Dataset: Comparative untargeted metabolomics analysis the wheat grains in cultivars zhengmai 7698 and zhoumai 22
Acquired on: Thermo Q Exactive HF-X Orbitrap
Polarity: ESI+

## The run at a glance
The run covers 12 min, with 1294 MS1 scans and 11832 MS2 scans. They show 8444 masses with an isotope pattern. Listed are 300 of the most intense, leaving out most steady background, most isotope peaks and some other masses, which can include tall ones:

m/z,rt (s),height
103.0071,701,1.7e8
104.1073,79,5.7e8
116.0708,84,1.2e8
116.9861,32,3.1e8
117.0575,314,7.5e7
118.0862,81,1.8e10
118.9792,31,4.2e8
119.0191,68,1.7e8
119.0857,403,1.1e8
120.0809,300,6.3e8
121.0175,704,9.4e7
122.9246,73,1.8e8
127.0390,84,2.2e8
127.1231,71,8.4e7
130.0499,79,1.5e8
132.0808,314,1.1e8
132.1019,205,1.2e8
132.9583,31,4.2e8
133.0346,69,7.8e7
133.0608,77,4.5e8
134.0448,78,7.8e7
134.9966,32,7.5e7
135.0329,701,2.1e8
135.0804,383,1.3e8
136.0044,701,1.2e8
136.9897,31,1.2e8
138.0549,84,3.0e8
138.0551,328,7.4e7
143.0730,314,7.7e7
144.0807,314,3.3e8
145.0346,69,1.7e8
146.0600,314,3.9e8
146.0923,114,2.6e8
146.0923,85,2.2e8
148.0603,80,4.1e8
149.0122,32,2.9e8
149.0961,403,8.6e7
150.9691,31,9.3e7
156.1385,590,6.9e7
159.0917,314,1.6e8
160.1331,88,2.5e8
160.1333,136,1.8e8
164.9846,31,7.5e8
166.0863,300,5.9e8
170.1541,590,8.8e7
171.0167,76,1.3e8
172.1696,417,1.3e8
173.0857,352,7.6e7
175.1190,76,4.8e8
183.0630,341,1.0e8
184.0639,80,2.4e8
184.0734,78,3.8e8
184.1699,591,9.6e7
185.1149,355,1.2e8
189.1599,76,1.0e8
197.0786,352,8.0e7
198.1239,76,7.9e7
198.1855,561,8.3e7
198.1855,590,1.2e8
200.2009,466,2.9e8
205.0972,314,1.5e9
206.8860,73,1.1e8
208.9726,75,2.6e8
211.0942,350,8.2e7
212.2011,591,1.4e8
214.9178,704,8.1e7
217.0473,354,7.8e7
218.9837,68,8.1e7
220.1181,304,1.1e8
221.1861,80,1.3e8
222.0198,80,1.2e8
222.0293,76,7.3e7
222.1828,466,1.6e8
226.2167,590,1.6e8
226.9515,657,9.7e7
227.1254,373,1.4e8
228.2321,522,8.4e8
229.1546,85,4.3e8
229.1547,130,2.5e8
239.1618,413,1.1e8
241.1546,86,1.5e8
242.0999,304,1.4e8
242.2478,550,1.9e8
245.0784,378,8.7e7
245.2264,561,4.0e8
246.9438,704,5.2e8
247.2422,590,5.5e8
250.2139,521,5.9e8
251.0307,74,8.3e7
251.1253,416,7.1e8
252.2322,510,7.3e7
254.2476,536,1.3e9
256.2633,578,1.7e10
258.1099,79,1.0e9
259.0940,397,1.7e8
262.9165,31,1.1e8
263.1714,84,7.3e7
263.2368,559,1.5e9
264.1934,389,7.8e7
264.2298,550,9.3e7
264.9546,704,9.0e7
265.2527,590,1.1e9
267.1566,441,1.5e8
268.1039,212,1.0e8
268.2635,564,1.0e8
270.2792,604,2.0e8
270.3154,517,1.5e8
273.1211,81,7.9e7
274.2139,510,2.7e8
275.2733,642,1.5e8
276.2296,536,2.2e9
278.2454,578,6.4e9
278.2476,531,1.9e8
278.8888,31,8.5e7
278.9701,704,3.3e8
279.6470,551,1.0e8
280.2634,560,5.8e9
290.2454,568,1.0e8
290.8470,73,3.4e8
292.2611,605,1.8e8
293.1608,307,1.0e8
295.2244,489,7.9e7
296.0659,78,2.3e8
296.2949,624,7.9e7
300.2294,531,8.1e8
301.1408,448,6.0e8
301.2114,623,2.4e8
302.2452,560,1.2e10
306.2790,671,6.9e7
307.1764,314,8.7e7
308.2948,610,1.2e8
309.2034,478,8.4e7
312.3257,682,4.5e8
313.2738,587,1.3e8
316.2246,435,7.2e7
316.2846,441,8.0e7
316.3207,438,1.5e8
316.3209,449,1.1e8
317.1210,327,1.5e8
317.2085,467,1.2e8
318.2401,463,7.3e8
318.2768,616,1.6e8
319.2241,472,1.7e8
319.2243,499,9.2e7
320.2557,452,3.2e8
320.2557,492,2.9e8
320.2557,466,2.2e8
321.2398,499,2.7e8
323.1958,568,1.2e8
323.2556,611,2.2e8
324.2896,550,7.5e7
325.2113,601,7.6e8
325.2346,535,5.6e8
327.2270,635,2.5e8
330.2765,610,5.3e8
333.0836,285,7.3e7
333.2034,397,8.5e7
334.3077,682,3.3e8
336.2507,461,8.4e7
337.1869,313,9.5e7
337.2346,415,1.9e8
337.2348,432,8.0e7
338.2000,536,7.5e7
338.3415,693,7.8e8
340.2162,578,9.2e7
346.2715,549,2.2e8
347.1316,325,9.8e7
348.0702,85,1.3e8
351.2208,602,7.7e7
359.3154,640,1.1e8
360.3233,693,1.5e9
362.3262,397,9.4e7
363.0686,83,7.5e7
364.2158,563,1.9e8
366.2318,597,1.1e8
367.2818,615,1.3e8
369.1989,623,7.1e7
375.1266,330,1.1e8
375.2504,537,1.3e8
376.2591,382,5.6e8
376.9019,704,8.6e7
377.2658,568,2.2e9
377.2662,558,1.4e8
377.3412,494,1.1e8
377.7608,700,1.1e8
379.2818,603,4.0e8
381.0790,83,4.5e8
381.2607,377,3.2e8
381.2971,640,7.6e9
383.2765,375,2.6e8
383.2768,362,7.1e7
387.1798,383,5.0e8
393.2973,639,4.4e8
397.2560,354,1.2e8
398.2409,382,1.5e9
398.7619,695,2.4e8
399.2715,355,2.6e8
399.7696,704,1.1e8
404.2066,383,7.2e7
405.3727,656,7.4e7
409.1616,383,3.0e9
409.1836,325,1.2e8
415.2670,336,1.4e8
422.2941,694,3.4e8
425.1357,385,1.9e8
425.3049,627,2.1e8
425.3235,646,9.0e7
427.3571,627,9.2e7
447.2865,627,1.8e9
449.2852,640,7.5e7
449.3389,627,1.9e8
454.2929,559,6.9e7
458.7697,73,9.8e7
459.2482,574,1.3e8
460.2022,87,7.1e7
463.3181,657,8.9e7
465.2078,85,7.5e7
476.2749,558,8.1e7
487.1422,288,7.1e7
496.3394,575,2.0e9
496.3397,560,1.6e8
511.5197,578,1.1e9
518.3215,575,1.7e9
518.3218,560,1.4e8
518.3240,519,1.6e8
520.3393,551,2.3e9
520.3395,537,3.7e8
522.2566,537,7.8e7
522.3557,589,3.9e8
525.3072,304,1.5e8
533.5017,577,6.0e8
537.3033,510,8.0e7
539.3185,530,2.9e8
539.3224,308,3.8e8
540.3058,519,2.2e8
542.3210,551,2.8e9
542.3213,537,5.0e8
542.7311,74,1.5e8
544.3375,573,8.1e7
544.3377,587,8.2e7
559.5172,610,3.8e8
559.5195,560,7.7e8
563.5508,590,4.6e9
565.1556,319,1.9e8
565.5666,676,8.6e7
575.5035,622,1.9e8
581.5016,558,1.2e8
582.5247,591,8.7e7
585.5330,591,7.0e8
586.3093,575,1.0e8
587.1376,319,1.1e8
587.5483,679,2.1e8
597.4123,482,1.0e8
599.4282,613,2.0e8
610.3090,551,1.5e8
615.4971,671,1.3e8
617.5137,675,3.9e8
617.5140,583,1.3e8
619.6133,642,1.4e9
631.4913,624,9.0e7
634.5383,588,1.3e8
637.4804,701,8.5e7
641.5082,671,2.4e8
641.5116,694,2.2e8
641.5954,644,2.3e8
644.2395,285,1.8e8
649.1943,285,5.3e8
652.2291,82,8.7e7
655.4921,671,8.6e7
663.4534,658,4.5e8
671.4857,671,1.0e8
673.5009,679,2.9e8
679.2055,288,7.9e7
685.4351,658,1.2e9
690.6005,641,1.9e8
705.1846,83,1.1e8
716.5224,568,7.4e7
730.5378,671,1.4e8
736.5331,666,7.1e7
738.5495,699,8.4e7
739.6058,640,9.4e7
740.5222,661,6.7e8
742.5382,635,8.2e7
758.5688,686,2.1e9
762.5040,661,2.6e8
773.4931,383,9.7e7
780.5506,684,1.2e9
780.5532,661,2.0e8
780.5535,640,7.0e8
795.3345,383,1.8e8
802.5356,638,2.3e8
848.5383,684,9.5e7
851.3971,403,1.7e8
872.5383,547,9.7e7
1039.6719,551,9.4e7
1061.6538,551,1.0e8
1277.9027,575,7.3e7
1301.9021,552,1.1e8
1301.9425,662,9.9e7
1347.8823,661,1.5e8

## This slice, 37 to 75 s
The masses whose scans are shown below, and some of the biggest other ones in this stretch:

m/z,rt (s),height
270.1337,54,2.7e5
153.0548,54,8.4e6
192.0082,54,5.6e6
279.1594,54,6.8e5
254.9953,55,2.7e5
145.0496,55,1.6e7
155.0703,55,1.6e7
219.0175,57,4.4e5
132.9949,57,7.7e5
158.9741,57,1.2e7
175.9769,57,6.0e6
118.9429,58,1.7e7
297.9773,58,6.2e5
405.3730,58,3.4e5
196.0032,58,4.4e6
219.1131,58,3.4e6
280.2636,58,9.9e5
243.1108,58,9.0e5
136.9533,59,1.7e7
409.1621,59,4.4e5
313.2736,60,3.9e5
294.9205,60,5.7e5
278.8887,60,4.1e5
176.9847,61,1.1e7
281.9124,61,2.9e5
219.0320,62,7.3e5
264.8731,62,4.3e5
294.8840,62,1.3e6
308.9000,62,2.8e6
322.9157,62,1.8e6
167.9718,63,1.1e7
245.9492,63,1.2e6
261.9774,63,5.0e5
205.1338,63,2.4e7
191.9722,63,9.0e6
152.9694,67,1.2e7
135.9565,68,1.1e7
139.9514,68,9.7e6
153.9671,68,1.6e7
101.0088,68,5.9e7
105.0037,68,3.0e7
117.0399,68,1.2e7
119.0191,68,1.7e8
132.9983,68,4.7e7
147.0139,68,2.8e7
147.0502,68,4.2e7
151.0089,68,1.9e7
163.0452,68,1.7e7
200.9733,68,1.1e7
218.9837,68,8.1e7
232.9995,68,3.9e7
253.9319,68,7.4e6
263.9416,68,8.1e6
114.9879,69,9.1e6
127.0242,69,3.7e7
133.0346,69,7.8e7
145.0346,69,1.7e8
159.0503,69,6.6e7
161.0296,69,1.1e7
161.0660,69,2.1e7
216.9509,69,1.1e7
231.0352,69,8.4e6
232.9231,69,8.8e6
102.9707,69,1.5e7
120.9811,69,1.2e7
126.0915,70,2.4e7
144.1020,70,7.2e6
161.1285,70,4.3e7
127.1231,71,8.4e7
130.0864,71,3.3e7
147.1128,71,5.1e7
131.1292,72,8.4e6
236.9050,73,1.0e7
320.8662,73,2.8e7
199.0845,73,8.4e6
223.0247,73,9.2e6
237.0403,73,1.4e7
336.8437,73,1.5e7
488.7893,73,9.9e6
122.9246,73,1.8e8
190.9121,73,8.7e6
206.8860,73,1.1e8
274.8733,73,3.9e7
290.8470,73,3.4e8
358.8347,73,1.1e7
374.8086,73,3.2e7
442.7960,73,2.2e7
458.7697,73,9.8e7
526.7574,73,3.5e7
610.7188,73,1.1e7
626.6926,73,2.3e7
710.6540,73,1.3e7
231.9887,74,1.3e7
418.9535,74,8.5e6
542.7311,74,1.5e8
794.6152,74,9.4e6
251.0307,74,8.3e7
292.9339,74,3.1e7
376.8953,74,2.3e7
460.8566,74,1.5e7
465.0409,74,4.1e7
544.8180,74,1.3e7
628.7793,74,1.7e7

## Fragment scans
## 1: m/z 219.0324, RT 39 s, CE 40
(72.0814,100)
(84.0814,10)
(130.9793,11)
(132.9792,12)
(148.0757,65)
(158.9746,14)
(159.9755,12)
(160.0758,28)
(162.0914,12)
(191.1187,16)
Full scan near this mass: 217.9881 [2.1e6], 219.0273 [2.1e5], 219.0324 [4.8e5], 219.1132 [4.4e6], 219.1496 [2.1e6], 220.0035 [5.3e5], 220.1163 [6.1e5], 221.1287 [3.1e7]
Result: Unknown. The spectrum may be mixed.

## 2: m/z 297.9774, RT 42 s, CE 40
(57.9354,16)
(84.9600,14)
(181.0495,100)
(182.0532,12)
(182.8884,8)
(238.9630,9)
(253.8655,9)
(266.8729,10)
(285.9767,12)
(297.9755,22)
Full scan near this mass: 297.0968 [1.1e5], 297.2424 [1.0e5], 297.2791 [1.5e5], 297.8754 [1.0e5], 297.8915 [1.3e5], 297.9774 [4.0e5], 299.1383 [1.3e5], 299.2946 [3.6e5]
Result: Reads as inorganic or metal-containing ion. Confidence 0.80. The spectrum may be mixed.

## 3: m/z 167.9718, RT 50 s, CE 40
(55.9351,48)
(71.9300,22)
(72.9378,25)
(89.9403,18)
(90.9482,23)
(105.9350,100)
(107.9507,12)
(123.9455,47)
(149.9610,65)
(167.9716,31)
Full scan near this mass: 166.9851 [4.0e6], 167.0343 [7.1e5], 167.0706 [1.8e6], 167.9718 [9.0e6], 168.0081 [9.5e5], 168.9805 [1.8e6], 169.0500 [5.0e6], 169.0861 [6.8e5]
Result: Reads as inorganic or metal-containing ion. Confidence 0.80.

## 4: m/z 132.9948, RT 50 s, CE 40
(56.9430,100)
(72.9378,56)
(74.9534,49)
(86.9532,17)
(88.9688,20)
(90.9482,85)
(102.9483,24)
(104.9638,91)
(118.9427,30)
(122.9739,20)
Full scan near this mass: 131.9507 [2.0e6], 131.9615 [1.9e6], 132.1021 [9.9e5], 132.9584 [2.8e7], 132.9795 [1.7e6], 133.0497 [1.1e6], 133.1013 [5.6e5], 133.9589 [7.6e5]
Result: Reads as inorganic or metal-containing ion. Confidence 0.80. The spectrum may be mixed.

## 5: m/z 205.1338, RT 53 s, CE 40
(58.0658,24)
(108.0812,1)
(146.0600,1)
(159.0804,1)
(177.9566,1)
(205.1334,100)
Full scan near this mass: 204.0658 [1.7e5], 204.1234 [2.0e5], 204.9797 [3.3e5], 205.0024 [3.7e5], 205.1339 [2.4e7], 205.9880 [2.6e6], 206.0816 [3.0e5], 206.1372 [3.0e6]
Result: C12H17N2O+; most likely C12H16N2O as [M+H]+. No structure assigned. Confidence 0.93.
Annotated peaks:
  58.0658 C3H8N+
  205.1334 precursor
Structure candidates for C12H16N2O [M+H]+, most likely first:
  N-Methylcytisine, CN1CC2CC(C1)c1cccc(=O)n1C2 0.49
  not listed 0.51

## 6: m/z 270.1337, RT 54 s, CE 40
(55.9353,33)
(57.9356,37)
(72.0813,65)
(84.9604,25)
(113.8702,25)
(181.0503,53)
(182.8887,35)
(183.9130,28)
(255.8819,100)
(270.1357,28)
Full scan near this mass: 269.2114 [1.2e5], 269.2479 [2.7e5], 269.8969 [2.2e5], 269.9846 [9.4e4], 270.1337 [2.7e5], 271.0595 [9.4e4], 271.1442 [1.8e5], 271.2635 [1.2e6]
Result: Low-mass fragments fit 72.0813 C4H10N+. The spectrum may be mixed.

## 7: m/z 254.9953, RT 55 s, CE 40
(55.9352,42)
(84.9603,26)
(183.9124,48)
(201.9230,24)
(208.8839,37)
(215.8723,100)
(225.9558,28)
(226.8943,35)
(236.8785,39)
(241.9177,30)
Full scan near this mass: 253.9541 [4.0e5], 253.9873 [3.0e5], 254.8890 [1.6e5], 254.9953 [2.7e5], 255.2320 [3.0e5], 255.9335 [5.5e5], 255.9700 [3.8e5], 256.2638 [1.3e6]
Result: Reads as inorganic or metal-containing ion. Confidence 0.65. The spectrum may be mixed.

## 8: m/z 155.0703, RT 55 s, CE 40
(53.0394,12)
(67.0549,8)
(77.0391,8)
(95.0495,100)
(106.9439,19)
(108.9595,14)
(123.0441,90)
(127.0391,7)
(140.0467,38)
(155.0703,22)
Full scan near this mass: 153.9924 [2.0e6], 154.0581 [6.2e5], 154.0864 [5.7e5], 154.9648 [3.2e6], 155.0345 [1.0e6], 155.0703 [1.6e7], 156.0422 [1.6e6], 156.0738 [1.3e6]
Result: Ion formula C8H11O3+; adduct and structure open. Possibly formed in the source. Confidence 1.00.
Annotated peaks:
  53.0394 C4H5+
  67.0549 C5H7+ loss of C3H4O3
  77.0391 C6H5+ loss of C2H6O3
  95.0495 C6H7O+ loss of C2H4O2
  123.0441 C7H7O2+ loss of CH4O
  127.0391 C6H7O3+ loss of C2H4
  140.0467 C7H8O3+•
  155.0703 precursor

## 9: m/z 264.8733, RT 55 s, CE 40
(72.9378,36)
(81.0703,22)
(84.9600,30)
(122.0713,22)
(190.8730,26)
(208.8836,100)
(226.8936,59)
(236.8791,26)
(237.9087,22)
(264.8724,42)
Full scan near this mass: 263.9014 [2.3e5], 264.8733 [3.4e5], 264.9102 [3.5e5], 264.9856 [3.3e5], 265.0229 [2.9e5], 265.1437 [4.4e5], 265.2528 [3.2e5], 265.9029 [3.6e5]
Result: Unknown. The spectrum may be mixed.

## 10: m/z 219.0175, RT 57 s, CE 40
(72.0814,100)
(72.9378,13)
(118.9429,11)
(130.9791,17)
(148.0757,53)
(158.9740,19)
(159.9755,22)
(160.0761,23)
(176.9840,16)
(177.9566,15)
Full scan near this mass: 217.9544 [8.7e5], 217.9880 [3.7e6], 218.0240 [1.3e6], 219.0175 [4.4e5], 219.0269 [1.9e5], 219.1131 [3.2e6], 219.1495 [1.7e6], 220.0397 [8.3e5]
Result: No confident match or formula. The spectrum may be mixed.

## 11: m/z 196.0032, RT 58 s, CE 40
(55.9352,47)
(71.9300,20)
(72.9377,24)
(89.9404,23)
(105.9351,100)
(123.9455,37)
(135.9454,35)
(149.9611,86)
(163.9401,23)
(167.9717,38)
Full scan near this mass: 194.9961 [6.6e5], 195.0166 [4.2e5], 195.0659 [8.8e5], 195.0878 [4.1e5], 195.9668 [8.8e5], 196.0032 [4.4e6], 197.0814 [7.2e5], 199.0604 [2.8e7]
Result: Reads as inorganic or metal-containing ion. Confidence 0.80.

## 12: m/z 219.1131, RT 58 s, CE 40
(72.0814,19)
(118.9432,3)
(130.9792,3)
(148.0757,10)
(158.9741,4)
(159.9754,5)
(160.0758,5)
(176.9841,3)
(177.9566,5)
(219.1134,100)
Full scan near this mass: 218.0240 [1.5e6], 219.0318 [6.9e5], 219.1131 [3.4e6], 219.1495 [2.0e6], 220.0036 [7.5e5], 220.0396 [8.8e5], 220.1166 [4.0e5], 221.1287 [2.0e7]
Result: [M+H]+ of C12H14N2O2; probably N-Formylcytisine, O=CN1CC2CC(C1)c1cccc(=O)n1C2 or a near isomer. Confidence 0.73. The spectrum may be mixed.
Annotated peaks:
  72.0814 C4H10N+
  148.0757 C9H10NO+ loss of C3H5NO
  160.0758 C10H10NO+ loss of C2H5NO
  219.1134 precursor
Structure candidates for C12H14N2O2 [M+H]+, most likely first:
  N-Formylcytisine, O=CN1CC2CC(C1)c1cccc(=O)n1C2 0.48
  not listed 0.52

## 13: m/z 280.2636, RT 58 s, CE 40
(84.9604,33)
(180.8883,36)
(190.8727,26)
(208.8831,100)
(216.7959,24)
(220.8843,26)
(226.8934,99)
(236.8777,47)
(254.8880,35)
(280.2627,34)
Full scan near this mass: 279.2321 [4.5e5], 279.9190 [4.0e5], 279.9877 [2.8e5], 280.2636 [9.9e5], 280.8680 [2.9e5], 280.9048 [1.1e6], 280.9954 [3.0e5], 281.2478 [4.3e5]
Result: Ion formula C18H34NO+; adduct and structure open. Another ion of the same compound would help confirm this. Much of the strong signal is not assigned to this ion. The spectrum may be mixed.

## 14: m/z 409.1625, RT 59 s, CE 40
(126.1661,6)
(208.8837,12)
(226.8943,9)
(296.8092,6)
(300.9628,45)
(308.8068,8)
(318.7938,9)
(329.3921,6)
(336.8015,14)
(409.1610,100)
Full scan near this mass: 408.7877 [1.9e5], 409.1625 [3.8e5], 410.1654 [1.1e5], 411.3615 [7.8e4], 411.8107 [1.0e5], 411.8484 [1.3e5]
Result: Ion formula probably C22H26NaO6+. This scan alone may not settle the call.

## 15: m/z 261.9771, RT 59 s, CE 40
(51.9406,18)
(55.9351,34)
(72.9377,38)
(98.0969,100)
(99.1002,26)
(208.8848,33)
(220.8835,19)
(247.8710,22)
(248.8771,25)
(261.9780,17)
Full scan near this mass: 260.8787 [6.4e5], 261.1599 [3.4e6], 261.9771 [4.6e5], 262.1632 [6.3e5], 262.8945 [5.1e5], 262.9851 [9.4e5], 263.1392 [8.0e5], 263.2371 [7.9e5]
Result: Reads as inorganic or metal-containing ion. Confidence 0.80. The spectrum may be mixed.

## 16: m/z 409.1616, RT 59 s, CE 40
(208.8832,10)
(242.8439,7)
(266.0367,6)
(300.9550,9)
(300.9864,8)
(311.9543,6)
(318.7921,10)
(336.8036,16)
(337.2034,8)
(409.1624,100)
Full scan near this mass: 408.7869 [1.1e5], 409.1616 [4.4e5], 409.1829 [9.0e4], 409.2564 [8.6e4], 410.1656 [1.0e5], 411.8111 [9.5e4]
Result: Ion formula probably C22H26NaO6+. This scan alone may not settle the call.

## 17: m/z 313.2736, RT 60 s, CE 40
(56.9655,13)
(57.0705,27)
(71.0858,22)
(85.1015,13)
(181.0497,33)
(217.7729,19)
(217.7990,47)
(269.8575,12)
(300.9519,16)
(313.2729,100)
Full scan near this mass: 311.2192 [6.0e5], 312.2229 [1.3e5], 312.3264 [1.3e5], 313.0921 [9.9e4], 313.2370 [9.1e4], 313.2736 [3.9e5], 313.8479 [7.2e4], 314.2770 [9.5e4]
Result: Ion formula C19H37O3+; adduct and structure open. This scan alone may not settle the call.

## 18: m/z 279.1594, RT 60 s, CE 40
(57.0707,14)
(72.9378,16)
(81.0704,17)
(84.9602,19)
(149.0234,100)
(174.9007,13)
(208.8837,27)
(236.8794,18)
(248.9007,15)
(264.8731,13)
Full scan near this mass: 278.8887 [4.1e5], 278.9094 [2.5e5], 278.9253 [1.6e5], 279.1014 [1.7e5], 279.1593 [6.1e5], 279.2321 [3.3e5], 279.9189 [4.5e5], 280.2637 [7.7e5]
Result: Ion formula C16H23O4+; adduct and structure open. The spectrum may be mixed.

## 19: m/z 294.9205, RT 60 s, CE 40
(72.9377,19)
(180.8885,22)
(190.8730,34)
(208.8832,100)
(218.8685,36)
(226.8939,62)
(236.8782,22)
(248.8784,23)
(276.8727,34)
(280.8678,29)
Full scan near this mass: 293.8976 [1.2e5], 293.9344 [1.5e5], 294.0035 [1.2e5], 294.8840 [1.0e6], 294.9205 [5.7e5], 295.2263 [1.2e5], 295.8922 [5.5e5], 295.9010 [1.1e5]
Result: Reads as inorganic or metal-containing ion. Confidence 0.80. The spectrum may be mixed.

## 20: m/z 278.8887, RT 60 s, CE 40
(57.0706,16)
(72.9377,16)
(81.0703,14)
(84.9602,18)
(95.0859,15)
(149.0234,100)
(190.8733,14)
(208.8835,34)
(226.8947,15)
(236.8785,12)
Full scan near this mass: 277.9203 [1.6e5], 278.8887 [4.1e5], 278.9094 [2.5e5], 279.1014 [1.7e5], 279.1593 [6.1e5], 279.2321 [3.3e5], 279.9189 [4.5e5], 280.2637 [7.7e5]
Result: Reads as inorganic or metal-containing ion. Confidence 0.80. The spectrum may be mixed.

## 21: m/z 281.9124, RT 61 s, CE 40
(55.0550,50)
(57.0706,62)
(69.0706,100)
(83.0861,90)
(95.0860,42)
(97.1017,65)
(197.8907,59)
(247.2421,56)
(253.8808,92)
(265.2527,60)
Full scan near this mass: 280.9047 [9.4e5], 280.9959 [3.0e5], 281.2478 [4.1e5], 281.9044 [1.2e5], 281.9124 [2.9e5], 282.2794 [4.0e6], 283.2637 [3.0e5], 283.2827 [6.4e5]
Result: Neutral losses: C2H4 to 253.8808. Low-mass fragments fit 69.0706 C5H9+, 57.0706 C4H9+, 55.0550 C4H7+. The spectrum may be mixed.

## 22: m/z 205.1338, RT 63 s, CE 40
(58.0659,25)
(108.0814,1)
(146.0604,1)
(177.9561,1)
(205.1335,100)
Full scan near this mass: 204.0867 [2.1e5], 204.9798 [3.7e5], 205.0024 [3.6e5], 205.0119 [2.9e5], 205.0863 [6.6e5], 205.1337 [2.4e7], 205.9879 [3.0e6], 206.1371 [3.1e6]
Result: C12H17N2O+; most likely C12H16N2O as [M+H]+. No structure assigned. Confidence 0.93.
Annotated peaks:
  58.0659 C3H8N+
  205.1335 precursor
Structure candidates for C12H16N2O [M+H]+, most likely first:
  N-Methylcytisine, CN1CC2CC(C1)c1cccc(=O)n1C2 0.49
  not listed 0.51

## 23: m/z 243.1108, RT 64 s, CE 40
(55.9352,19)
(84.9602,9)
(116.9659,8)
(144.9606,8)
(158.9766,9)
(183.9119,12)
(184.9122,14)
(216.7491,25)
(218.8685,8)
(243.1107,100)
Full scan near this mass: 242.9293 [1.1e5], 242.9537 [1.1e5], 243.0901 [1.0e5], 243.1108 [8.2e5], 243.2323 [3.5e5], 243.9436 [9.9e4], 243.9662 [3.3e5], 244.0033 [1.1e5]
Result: Ion formula C12H16N2NaO2+; adduct and structure open. Another ion of the same compound would help confirm this. The spectrum may be mixed.

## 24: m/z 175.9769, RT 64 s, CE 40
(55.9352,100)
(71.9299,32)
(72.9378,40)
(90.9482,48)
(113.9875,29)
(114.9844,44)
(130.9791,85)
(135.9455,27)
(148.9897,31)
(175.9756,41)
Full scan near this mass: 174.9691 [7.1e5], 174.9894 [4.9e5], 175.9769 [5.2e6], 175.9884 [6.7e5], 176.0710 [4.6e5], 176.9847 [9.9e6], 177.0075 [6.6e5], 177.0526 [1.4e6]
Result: Reads as inorganic or metal-containing ion. Confidence 0.80.

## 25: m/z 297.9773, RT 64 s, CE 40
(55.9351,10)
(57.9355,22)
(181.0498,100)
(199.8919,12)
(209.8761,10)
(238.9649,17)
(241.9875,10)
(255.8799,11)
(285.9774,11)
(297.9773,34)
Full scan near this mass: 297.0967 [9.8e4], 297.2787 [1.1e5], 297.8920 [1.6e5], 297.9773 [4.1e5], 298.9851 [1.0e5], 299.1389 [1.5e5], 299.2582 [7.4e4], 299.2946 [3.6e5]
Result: Reads as inorganic or metal-containing ion. Confidence 0.80.

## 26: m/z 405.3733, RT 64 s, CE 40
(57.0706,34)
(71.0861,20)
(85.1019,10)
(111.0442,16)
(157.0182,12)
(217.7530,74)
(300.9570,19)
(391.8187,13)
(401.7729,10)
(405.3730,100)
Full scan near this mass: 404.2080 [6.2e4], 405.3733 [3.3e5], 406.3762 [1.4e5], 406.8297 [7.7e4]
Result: Ion formula probably C27H49O2+. This scan alone may not settle the call.

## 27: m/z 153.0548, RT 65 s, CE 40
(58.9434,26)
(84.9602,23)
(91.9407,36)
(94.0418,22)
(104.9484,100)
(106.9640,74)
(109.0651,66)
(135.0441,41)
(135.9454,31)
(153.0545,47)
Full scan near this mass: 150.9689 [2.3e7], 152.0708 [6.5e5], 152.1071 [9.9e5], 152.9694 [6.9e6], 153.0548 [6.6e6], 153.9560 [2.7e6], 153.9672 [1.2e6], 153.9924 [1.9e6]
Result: C8H9O3+; most likely C8H8O3 as [M+H]+. No structure assigned. Much of the strong signal is not assigned to this ion. The spectrum may be mixed.

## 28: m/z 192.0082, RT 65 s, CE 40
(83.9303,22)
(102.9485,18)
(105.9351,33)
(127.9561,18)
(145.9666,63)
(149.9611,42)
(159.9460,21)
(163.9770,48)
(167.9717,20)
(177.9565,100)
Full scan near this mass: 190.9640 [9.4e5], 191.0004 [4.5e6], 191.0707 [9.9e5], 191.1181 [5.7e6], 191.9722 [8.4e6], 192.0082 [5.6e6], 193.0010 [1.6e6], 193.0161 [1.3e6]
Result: Reads as inorganic or metal-containing ion. Confidence 0.80. The spectrum may be mixed.

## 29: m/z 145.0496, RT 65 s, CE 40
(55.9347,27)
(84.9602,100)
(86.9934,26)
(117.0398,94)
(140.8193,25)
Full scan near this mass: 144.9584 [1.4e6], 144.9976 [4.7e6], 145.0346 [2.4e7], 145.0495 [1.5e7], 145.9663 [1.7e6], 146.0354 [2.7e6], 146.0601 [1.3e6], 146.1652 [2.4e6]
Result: Ion formula probably C6H9O4+. Much of the strong signal is not assigned to this ion. The spectrum may be mixed.

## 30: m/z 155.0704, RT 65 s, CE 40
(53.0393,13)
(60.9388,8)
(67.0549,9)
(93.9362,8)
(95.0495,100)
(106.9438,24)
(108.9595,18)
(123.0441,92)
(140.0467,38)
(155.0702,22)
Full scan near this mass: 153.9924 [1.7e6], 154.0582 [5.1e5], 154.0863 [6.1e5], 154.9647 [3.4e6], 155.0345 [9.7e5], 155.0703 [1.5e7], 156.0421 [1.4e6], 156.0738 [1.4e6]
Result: Ion formula C8H11O3+; adduct and structure open. Possibly formed in the source. Confidence 1.00.
Annotated peaks:
  53.0393 C4H5+
  67.0549 C5H7+ loss of C3H4O3
  95.0495 C6H7O+ loss of C2H4O2
  123.0441 C7H7O2+ loss of CH4O
  140.0467 C7H8O3+•
  155.0702 precursor

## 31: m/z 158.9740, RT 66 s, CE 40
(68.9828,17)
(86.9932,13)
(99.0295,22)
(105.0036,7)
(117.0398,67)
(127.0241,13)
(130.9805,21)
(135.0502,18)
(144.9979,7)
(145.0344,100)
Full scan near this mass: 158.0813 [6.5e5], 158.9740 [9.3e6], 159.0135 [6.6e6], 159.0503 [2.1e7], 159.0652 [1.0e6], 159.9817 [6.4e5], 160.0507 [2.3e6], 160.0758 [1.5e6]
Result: Reads as inorganic or metal-containing ion. This scan alone may not settle the call. Confidence 0.78. The spectrum may be mixed.

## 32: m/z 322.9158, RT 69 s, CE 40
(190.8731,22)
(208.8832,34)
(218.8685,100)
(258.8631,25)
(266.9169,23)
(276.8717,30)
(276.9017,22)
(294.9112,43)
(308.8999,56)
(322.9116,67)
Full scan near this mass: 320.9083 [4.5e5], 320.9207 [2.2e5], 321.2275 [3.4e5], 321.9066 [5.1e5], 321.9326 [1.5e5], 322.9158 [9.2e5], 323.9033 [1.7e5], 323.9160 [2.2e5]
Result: Reads as inorganic or metal-containing ion. Confidence 0.80.

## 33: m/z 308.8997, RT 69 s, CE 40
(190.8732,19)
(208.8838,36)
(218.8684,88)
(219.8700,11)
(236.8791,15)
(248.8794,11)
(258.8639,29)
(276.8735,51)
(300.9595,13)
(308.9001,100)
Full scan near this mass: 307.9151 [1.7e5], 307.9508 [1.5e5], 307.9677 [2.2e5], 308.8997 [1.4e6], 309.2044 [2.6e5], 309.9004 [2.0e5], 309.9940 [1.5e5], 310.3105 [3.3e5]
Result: Reads as inorganic or metal-containing ion. Confidence 0.80.

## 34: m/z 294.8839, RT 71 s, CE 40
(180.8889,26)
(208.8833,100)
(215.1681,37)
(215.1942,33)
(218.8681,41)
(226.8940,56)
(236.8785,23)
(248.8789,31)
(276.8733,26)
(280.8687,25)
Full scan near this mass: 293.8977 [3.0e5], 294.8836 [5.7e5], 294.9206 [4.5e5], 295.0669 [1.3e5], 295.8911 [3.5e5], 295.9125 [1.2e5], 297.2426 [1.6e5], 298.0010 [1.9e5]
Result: Reads as inorganic or metal-containing ion. Confidence 0.80. The spectrum may be mixed.

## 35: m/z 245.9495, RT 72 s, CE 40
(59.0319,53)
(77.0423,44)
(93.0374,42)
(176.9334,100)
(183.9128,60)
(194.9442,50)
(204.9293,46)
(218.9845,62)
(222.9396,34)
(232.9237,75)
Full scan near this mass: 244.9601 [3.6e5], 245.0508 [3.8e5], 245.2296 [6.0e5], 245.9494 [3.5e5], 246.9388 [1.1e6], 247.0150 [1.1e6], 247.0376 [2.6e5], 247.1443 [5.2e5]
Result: Reads as inorganic or metal-containing ion. Confidence 0.65. The spectrum may be mixed.

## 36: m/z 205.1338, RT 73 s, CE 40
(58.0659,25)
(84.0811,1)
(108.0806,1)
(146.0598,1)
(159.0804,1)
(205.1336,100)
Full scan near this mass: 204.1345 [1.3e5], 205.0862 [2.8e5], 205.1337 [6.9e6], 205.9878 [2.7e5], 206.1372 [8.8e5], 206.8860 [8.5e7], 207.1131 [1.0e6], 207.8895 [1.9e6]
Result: C12H17N2O+; most likely C12H16N2O as [M+H]+. No structure assigned. Confidence 0.92.
Annotated peaks:
  58.0659 C3H8N+
  84.0811 C5H10N+
  205.1336 precursor
Structure candidates for C12H16N2O [M+H]+, most likely first:
  N-Methylcytisine, CN1CC2CC(C1)c1cccc(=O)n1C2 0.49
  not listed 0.51

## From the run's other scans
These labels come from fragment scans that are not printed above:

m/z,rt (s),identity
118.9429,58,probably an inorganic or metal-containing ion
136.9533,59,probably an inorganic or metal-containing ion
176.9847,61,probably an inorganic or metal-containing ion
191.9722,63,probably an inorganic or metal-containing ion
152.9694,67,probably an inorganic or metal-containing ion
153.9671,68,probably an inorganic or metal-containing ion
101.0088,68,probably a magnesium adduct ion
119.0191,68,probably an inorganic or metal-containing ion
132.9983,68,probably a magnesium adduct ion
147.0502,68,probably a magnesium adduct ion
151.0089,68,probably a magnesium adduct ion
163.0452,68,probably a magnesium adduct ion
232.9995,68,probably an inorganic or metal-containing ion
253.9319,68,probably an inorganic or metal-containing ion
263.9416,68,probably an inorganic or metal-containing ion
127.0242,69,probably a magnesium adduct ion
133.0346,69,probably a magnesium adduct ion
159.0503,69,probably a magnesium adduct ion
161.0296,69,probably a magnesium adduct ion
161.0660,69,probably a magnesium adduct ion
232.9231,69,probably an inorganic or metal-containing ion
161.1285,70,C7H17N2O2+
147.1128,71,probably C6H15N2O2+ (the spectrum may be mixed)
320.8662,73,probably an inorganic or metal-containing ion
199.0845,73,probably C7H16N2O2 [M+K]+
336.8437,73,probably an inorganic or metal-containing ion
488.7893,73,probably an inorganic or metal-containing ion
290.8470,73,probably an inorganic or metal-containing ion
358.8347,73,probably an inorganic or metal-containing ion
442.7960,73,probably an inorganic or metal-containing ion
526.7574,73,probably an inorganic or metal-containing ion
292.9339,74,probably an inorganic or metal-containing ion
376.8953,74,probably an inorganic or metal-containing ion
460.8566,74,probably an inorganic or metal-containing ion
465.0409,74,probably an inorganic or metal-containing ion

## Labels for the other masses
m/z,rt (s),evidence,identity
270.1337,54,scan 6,unknown
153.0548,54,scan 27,probably C8H8O3 [M+H]+ (the spectrum may be mixed)
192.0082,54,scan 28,probably an inorganic or metal-containing ion
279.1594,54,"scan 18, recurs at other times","probably C16H23O4+ (the spectrum may be mixed) (perhaps background, or a peak's tail)"
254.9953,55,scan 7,probably an inorganic or metal-containing ion
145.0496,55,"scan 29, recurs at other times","tentatively C6H9O4+ (the spectrum may be mixed) (perhaps background, or a peak's tail)"
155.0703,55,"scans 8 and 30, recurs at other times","C8H11O3+ (perhaps background, or a peak's tail)"
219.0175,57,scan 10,unknown
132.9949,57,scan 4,probably an inorganic or metal-containing ion
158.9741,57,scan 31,probably an inorganic or metal-containing ion
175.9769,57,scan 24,probably an inorganic or metal-containing ion
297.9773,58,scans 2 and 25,probably an inorganic or metal-containing ion
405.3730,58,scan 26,tentatively C27H49O2+
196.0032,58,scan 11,probably an inorganic or metal-containing ion
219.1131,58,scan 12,"likely N-Formylcytisine or an isomer, C12H14N2O2 [M+H]+ (the spectrum may be mixed)"
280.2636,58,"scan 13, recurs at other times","probably C18H34NO+ (the spectrum may be mixed) (perhaps background, or a peak's tail)"
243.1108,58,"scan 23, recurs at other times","probably C12H16N2NaO2+ (the spectrum may be mixed) (perhaps background, or a peak's tail)"
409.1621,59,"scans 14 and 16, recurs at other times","tentatively C22H26NaO6+ (perhaps background, or a peak's tail)"
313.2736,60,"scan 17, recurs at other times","probably C19H37O3+ (perhaps background, or a peak's tail)"
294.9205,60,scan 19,probably an inorganic or metal-containing ion
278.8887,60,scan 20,probably an inorganic or metal-containing ion
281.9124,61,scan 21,unknown
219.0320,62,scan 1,unknown
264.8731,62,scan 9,unknown
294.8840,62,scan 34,probably an inorganic or metal-containing ion
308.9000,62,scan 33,probably an inorganic or metal-containing ion
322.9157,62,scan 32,probably an inorganic or metal-containing ion
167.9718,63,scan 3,probably an inorganic or metal-containing ion
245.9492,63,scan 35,probably an inorganic or metal-containing ion
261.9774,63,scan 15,probably an inorganic or metal-containing ion
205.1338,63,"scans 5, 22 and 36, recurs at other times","probably C12H16N2O [M+H]+ (perhaps background, or a peak's tail)"
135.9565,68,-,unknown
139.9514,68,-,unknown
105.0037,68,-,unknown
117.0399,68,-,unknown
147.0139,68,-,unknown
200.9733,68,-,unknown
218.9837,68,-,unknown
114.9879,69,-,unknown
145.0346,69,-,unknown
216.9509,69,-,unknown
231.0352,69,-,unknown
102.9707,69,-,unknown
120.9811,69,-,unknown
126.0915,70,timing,probably [M+H-H2O]+ of the molecule that gives 161.1285 (C7H13NO2)
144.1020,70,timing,probably [M+H]+ of the molecule that gives 161.1285 (C7H13NO2)
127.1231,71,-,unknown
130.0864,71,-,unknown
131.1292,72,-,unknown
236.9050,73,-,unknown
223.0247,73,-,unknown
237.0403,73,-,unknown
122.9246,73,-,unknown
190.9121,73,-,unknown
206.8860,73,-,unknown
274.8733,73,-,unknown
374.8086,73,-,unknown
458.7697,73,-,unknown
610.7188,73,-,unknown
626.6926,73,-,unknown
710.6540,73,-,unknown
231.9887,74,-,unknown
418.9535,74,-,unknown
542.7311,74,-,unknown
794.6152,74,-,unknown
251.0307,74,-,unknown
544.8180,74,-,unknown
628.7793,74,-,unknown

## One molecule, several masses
- At 70 s, 3 masses probably come from one molecule, C7H13NO2: 161.1285 [M+NH4]+, 144.1020 [M+H]+ and 126.0915 [M+H-H2O]+.